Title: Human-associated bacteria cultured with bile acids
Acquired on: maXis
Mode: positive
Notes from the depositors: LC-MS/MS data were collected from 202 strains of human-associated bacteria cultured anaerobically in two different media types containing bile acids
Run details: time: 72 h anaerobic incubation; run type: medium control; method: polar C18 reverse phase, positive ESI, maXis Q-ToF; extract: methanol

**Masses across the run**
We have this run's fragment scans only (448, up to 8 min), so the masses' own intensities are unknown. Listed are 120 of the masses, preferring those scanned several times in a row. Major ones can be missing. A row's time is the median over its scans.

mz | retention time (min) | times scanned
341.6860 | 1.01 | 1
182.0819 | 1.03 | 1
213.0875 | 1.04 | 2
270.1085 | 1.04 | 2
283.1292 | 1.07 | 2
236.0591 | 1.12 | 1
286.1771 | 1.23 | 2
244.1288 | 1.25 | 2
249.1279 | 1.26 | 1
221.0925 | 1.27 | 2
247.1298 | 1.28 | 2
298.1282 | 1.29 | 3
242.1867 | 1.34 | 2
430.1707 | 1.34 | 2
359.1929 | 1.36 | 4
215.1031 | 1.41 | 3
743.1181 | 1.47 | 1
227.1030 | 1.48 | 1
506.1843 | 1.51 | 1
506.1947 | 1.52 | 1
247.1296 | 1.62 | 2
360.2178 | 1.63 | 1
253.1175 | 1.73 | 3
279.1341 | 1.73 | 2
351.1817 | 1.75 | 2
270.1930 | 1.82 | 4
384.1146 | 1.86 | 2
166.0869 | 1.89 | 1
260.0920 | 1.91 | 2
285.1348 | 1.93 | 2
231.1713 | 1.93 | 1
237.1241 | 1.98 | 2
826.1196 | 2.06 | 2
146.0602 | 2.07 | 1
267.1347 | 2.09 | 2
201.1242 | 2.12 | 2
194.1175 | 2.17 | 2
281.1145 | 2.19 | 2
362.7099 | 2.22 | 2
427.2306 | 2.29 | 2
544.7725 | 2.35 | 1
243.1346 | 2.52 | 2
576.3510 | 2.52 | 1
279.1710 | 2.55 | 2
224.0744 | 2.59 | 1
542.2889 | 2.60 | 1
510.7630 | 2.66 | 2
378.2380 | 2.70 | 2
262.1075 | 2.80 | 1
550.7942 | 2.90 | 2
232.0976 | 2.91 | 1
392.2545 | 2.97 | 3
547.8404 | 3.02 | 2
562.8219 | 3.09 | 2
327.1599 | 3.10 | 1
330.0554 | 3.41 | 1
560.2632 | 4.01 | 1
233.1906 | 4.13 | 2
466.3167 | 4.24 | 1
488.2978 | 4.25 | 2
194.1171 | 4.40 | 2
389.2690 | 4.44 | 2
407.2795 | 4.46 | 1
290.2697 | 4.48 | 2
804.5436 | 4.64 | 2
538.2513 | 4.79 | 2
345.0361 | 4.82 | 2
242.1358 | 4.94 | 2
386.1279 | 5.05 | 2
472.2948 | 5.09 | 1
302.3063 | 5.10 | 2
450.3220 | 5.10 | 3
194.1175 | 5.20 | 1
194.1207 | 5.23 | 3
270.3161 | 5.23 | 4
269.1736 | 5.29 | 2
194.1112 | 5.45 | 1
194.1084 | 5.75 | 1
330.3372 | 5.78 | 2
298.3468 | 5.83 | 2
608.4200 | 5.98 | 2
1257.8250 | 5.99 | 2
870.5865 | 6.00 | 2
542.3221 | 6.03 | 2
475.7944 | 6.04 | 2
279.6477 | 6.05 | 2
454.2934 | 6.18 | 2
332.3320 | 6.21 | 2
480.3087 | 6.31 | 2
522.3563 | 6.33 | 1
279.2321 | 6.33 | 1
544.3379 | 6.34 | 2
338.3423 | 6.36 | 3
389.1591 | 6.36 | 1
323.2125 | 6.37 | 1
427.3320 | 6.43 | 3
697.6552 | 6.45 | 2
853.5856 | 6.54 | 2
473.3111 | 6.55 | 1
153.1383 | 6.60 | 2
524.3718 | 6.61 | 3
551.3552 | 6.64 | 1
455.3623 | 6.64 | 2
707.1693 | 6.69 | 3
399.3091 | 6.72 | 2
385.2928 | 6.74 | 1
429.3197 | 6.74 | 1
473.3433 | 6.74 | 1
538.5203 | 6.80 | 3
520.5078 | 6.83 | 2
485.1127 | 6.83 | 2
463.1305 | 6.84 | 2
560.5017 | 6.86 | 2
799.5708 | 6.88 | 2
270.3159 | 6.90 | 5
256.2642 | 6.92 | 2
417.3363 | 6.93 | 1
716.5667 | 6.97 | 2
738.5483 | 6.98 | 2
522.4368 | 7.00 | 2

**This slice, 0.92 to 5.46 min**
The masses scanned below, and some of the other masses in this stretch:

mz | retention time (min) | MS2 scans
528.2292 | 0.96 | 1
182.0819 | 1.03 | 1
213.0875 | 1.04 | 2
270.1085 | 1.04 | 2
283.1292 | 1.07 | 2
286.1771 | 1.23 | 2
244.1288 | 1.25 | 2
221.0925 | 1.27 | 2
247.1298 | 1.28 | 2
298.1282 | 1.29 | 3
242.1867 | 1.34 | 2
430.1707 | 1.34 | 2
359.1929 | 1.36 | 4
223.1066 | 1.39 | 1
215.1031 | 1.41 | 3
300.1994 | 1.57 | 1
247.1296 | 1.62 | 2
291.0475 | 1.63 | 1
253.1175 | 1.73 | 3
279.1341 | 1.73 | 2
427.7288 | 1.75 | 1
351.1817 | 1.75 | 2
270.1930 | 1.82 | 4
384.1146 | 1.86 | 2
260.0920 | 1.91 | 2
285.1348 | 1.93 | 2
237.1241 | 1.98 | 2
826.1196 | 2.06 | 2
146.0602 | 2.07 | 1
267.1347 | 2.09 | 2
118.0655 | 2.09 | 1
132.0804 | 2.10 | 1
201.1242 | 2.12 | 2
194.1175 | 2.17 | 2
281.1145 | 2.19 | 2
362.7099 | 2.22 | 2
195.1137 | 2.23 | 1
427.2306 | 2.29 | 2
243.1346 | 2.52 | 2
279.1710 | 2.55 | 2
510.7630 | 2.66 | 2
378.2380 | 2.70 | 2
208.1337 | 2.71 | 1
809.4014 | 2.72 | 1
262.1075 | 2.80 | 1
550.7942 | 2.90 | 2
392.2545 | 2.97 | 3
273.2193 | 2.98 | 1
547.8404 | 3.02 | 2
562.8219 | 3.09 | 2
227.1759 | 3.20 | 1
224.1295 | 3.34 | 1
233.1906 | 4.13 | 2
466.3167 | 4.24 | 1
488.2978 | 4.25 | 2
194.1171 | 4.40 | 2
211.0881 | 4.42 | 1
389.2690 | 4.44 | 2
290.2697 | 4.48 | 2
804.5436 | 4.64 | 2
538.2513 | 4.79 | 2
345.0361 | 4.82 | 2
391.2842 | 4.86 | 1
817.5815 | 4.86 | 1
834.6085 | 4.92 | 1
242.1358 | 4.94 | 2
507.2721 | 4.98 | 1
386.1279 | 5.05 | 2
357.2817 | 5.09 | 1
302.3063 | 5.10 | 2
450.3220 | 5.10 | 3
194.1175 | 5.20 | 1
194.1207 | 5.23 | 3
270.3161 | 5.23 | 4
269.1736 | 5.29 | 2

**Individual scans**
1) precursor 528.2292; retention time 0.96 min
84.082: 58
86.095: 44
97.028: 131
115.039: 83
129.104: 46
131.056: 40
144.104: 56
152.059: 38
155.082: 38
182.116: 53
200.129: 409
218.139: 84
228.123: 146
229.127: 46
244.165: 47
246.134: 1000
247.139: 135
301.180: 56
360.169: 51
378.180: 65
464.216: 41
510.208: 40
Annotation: By mass alone: 115.039 C5H7O3+, 97.028 C5H5O2+.

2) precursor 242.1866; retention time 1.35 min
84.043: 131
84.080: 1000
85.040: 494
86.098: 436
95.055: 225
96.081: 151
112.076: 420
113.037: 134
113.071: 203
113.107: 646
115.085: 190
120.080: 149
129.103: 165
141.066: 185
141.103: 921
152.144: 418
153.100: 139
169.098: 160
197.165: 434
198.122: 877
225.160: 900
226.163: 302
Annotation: Best ion formula, uncertain: C12H24N3O2+. Confidence 0.69.
Peak formulas, by exact mass:
  84.080: C5H10N+
  85.040: C3H5N2O+
  96.081: C6H10N+
  112.076: C6H10NO+
  113.071: C5H9N2O+
  113.107: C6H13N2+
  120.080: C8H10N+
  129.103: C6H13N2O+
  141.066: C6H9N2O2+
  141.103: C7H13N2O+
  152.144: C10H18N+
  169.098: C8H13N2O2+
  197.165: C11H21N2O+
  225.160: C12H21N2O2+
Chance of each structure for C12H23N3O2 [M+H]+:
  3-(4-aminobutyl)-6-(2-methylpropyl)piperazine-2,5-dione, CC(C)CC1NC(=O)C(CCCCN)NC1=O (32%)
  3-(4-aminobutyl)-6-[(2S)-butan-2-yl]piperazine-2,5-dione, CCC(C)C1NC(=O)C(CCCCN)NC1=O (in silico) (5%)
  other (63%)

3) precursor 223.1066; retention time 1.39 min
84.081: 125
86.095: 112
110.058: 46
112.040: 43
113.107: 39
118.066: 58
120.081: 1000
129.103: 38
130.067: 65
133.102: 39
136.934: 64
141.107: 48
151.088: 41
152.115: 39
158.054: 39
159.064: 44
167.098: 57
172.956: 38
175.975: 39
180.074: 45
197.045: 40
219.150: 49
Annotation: Best ion formula, uncertain: C9H16N2NaO3+. Another ion of the same compound would help confirm this. Confidence 0.75.
Peak formulas, by exact mass:
  84.081: C5H10N+
  110.058: C4H9NNaO+
  112.040: C5H6NO2+
  120.081: C8H10N+

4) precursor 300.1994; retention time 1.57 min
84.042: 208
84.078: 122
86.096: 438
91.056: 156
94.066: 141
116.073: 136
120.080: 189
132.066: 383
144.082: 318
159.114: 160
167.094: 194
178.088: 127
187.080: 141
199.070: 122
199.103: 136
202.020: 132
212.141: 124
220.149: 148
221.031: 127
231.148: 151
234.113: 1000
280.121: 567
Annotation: By mass alone: 86.096 C5H12N+.

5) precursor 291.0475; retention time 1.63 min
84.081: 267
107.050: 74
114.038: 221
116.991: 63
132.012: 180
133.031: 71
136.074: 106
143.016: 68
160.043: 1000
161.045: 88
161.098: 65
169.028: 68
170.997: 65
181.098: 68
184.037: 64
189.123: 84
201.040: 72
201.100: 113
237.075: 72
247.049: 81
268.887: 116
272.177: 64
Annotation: Ion C10H15N2O4S2+, likely [M+H]+ of C10H14N2O4S2; structure open. Confidence 0.70.
Peak formulas, by exact mass:
  84.081: C5H10N+
  107.050: C7H7O+
  114.038: C5H8NS+
  132.012: C4H6NO2S+
  133.031: C5H9O2S+
  143.016: C6H7O2S+
  160.043: C6H10NO2S+
  169.028: C3H9N2O4S+
  181.098: C9H13N2O2+
  201.040: C9H13OS2+

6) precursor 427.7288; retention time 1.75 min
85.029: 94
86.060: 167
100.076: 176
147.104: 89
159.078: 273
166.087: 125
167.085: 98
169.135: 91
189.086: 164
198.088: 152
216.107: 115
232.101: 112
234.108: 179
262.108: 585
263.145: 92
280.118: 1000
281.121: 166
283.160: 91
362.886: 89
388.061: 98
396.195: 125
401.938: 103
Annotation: By mass alone: 100.076 C5H10NO+, 86.060 C4H8NO+, 85.029 C4H5O2+.

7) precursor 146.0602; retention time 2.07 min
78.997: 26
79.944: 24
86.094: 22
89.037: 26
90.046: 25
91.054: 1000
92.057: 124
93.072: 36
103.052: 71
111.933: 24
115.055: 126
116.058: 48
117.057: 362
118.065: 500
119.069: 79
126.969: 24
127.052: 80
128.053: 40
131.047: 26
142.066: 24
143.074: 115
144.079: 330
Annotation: Ion formula C9H8NO+; adduct and structure open. Confidence 1.00. Likely class: Indoles and derivatives. May be an in-source fragment.
Peak formulas, by exact mass:
  91.054: C7H7+
  117.057: C8H7N+•
  118.065: C8H8N+

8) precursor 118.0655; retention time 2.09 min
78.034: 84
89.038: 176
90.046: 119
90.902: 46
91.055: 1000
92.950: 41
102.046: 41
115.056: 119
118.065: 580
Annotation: Ion formula C8H8N+; adduct and structure open. Confidence 1.00.
Peak formulas, by exact mass:
  78.034: C5H4N+
  89.038: C7H5+
  90.046: C7H6+•
  91.055: C7H7+
  118.065: C8H8N+ precursor

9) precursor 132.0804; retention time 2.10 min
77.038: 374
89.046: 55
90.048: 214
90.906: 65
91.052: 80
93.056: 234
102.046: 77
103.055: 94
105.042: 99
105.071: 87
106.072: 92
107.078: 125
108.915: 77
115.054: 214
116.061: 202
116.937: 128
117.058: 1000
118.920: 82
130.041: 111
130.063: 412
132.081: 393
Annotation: Ion formula C9H10N+; adduct and structure open. Confidence 0.92.
Peak formulas, by exact mass:
  77.038: C6H5+
  105.071: C8H9+
  115.054: C9H7+
  116.061: C9H8+•
  117.058: C8H7N+•
  132.081: C9H10N+ precursor

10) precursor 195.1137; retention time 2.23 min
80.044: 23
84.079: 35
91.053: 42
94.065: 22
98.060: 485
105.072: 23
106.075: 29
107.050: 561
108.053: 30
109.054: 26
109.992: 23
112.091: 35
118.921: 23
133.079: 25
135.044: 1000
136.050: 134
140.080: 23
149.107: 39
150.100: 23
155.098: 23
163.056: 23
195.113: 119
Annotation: Ion formula C10H15N2O2+; adduct and structure open. Confidence 1.00.
Peak formulas, by exact mass:
  91.053: C7H7+
  98.060: C5H8NO+
  107.050: C7H7O+
  135.044: C8H7O2+
  195.113: C10H15N2O2+ precursor
Chance of each structure for C10H14N2O2 [M+H]+:
  O=C1C2CCCN2C(=O)C2CCCN12 (47%)
  C=CCC1NC(=O)C2CCCN2C1=O (5%)
  3,6-bis(prop-2-enyl)piperazine-2,5-dione, C=CCC1NC(=O)C(CC=C)NC1=O (4%)
  other (44%)

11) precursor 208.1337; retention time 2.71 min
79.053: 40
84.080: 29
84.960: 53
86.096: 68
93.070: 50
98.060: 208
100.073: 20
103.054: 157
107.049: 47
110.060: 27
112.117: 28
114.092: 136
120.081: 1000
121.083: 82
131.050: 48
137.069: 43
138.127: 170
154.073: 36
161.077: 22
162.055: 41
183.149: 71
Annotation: Ion formula C12H18NO2+; adduct and structure open. Confidence 1.00. Likely class: Carboxylic acids and derivatives.
Peak formulas, by exact mass:
  86.096: C5H12N+
  93.070: C7H9+
  98.060: C5H8NO+
  103.054: C8H7+
  107.049: C7H7O+
  114.092: C6H12NO+
  120.081: C8H10N+
  131.050: C9H7O+
  138.127: C9H16N+

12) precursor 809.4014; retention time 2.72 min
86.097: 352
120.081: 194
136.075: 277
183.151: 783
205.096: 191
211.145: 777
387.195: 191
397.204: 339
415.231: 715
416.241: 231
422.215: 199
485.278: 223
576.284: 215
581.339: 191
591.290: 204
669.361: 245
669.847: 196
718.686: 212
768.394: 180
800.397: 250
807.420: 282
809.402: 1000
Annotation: By mass alone: 120.081 C8H10N+, 86.097 C5H12N+.

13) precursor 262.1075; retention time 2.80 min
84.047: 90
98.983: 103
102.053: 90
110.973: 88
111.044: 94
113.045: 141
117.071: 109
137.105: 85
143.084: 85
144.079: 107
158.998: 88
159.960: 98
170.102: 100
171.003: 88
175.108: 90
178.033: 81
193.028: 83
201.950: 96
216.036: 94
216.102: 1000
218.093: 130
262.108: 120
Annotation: Ion formula C14H16NO4+; adduct and structure open. Confidence 0.96.
Peak formulas, by exact mass:
  111.044: C6H7O2+
  117.071: C9H9+
  216.102: C13H14NO2+
  218.093: C13H14O3+•
  262.108: C14H16NO4+ precursor

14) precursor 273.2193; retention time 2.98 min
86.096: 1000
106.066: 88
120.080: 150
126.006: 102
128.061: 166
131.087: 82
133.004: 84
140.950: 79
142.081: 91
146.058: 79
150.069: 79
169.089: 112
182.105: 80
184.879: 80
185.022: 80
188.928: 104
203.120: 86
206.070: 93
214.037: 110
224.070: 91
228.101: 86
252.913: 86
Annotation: Unassigned.

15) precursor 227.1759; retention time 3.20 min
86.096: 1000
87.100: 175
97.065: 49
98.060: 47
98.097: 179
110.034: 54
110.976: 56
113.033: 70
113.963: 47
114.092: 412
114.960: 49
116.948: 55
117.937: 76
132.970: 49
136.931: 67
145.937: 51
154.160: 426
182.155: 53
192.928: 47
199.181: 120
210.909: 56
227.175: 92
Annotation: Ion formula C12H23N2O2+; adduct and structure open. Confidence 0.99. Likely class: Carboxylic acids and derivatives.
Peak formulas, by exact mass:
  86.096: C5H12N+
  97.065: C6H9O+
  98.060: C5H8NO+
  98.097: C6H12N+
  114.092: C6H12NO+
  154.160: C10H20N+
  199.181: C11H23N2O+
  227.175: C12H23N2O2+ precursor
Chance of each structure:
  Leucylleucine, CC(C)CC(N)C(=O)NC(CC(C)C)C(=O)O as [M+H-H2O]+ (28%)
  Cyclo(L-leucyl-leucyl), CC(C)CC1NC(=O)C(CC(C)C)NC1=O as [M+H]+ (14%)
  Cyclo-(Leu-Ile), CCC(C)C1N=C(O)C(CC(C)C)N=C1O as [M+H]+ (6%)
  other (52%)

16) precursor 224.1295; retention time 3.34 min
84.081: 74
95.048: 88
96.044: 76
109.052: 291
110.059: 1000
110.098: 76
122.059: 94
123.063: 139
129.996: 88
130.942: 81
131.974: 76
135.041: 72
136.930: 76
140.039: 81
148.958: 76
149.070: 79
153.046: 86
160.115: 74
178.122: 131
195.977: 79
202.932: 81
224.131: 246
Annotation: Ion formula C12H18NO3+; adduct and structure open. This scan alone may not settle the call. Confidence 0.95.
Peak formulas, by exact mass:
  84.081: C5H10N+
  96.044: C5H6NO+
  109.052: C6H7NO+•
  110.059: C6H8NO+
  122.059: C7H8NO+
  178.122: C11H16NO+

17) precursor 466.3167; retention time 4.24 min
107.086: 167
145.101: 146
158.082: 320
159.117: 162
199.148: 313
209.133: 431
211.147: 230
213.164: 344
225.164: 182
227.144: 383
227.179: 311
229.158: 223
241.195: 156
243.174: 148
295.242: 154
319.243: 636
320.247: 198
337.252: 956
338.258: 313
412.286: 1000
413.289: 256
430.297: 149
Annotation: Tentative: glycocholic acid (C26H43NO6, [M+H]+), CC(CCC(O)=NCC(=O)O)C1CCC2C3C(O)CC4CC(O)CCC4(C)C3CC(O)C12C, or a close isomer. (Lipids and lipid-like molecules > Steroids and steroid derivatives).
Peak formulas, by exact mass:
  107.086: C8H11+
  145.101: C11H13+
  158.082: C7H12NO3+
  159.117: C12H15+
  199.148: C15H19+
  209.133: C16H17+
  211.147: C16H19+
  213.164: C16H21+
  225.164: C17H21+
  227.144: C16H19O+
  227.179: C17H23+
  229.158: C16H21O+
  241.195: C18H25+
  319.243: C24H31+
  337.252: C24H33O+
  412.286: C26H38NO3+

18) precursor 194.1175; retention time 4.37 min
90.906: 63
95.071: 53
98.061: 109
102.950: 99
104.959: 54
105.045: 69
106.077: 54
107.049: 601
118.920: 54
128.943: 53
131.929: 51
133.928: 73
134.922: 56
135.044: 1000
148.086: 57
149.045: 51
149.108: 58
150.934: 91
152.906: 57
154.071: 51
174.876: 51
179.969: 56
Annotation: Ion formula C11H16NO2+; adduct and structure open. Confidence 1.00.
Peak formulas, by exact mass:
  107.049: C7H7O+
  135.044: C8H7O2+

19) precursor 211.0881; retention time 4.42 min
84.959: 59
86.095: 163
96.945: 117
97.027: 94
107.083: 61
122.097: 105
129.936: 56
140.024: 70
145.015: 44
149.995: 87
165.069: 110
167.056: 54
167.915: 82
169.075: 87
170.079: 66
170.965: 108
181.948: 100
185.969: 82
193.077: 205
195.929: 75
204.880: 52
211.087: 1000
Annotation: Losses from the precursor: H2O to 193.077.

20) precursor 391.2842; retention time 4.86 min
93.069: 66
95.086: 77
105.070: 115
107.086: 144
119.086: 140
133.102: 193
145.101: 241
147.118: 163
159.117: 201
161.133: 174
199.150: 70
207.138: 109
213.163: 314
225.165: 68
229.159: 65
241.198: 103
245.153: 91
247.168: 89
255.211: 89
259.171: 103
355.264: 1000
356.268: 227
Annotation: Ion formula C24H39O4+; adduct and structure open. Confidence 1.00. Likely class: Steroids and steroid derivatives.
Peak formulas, by exact mass:
  93.069: C7H9+
  95.086: C7H11+
  105.070: C8H9+
  107.086: C8H11+
  119.086: C9H11+
  145.101: C11H13+
  159.117: C12H15+
  161.133: C12H17+
  207.138: C13H19O2+
  213.163: C16H21+
  229.159: C16H21O+
  245.153: C16H21O2+
  247.168: C16H23O2+
  255.211: C19H27+
  355.264: C24H35O2+

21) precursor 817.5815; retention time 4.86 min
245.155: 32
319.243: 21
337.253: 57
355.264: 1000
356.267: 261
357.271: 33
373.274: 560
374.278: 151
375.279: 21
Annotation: Ion formula C48H81O10+; adduct and structure open. Confidence 1.00. Likely class: Steroids and steroid derivatives.
Peak formulas, by exact mass:
  337.253: C24H33O+
  355.264: C24H35O2+
  373.274: C24H37O3+

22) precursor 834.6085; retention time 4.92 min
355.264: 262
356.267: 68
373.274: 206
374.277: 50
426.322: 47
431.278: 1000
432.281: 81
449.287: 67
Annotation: Ion formula C48H84NO10+; adduct and structure open. Confidence 0.97. Likely class: Steroids and steroid derivatives.
Peak formulas, by exact mass:
  355.264: C24H35O2+
  373.274: C24H37O3+
  426.322: C24H44NO5+
  431.278: C26H39O5+

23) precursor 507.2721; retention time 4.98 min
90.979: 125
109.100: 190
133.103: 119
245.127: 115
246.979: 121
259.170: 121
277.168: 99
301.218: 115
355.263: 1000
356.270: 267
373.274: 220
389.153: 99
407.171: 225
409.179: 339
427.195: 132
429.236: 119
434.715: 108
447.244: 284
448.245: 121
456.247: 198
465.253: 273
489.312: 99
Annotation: Best ion formula, uncertain: C29H40NaO6+. Confidence 0.59.
Peak formulas, by exact mass:
  90.979: C3NaO2+
  259.170: C17H23O2+
  355.263: C24H35O2+
  373.274: C24H37O3+
  456.247: C25H37NaO6+•

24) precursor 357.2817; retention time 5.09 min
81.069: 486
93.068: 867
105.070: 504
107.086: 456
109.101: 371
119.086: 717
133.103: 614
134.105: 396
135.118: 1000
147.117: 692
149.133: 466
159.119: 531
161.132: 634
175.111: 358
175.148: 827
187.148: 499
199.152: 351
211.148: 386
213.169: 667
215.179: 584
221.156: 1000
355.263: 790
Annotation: By mass alone: 149.133 C11H17+, 147.117 C11H15+, 109.101 C8H13+, 107.086 C8H11+, 105.070 C8H9+, 81.069 C6H9+.

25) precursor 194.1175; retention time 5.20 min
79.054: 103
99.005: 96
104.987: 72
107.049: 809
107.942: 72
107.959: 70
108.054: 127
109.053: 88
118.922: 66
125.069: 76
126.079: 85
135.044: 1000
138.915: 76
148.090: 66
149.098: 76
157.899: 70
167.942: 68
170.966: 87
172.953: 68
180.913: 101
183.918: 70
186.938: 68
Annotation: Ion formula C11H16NO2+; adduct and structure open. Confidence 1.00.
Peak formulas, by exact mass:
  79.054: C6H7+
  107.049: C7H7O+
  135.044: C8H7O2+

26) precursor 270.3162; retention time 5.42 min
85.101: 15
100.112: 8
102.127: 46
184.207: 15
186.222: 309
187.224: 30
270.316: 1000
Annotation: Ion formula C18H40N+; adduct and structure open. Confidence 1.00. Likely class: Organonitrogen compounds.
Peak formulas, by exact mass:
  85.101: C6H13+
  184.207: C12H26N+
  186.222: C12H28N+
  270.316: C18H40N+ precursor

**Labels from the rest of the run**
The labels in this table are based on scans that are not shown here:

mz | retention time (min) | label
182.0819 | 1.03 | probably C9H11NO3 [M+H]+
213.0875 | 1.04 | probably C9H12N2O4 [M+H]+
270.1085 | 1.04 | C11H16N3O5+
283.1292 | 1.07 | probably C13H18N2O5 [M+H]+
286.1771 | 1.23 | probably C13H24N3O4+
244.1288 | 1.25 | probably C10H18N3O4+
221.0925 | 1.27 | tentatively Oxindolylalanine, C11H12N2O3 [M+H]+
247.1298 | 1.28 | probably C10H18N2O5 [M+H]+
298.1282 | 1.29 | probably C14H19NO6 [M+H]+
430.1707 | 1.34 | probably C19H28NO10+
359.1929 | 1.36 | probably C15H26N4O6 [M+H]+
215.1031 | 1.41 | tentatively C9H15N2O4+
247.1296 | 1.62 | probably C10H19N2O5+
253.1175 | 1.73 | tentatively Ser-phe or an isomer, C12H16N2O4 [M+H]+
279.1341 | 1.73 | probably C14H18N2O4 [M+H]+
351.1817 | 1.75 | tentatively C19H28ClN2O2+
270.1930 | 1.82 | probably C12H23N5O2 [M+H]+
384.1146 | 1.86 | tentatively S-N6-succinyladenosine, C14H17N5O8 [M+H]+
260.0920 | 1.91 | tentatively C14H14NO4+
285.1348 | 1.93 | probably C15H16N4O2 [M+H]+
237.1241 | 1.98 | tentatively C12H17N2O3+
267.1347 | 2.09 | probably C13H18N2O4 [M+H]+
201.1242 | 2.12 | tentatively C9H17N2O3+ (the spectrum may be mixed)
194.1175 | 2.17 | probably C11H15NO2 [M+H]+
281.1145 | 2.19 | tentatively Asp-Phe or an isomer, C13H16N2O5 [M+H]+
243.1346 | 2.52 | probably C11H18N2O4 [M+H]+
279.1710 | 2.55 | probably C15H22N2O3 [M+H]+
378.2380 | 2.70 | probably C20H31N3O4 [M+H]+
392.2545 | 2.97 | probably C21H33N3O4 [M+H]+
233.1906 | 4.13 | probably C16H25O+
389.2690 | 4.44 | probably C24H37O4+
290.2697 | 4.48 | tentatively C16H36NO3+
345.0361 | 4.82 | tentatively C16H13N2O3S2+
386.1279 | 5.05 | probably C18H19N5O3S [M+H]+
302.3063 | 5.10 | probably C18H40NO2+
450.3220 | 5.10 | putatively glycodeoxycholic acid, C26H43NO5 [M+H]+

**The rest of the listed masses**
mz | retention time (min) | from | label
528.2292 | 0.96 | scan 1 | unknown
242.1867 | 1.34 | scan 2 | tentatively C12H24N3O2+
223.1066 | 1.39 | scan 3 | tentatively C9H16N2NaO3+
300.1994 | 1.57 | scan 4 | unknown
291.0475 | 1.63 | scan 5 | probably C10H14N2O4S2 [M+H]+
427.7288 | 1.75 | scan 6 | unknown
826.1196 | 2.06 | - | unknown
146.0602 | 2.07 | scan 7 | C9H8NO+
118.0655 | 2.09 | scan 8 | C8H8N+
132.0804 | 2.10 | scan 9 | C9H10N+
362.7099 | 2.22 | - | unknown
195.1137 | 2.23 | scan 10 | C10H15N2O2+
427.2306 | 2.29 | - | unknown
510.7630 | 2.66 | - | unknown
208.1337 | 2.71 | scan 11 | C12H18NO2+
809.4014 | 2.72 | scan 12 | unknown
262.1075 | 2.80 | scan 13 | C14H16NO4+
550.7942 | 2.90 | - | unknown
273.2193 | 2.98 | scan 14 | unknown
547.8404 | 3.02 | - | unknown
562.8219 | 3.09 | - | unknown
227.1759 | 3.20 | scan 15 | C12H23N2O2+
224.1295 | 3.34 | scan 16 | probably C12H18NO3+
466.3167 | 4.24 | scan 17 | tentatively glycocholic acid or an isomer, C26H43NO6 [M+H]+
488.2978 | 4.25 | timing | probably [M+Na]+ of the molecule that gives 466.3167 (tentatively glycocholic acid or an isomer)
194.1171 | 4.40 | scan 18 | C11H16NO2+
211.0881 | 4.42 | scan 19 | unknown
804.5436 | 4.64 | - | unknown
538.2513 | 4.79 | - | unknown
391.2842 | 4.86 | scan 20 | C24H39O4+
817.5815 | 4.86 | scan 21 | C48H81O10+
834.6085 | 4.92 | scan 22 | C48H84NO10+
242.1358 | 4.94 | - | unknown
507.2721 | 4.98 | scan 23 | tentatively C29H40NaO6+
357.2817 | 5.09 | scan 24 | unknown
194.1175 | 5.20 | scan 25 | C11H16NO2+
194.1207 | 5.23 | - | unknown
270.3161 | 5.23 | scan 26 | C18H40N+
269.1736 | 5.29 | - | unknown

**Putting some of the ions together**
- At 4.24 min, 2 masses probably come from one molecule, tentatively glycocholic acid or an isomer (C26H43NO6): 466.3167 [M+H]+ and 488.2978 [M+Na]+.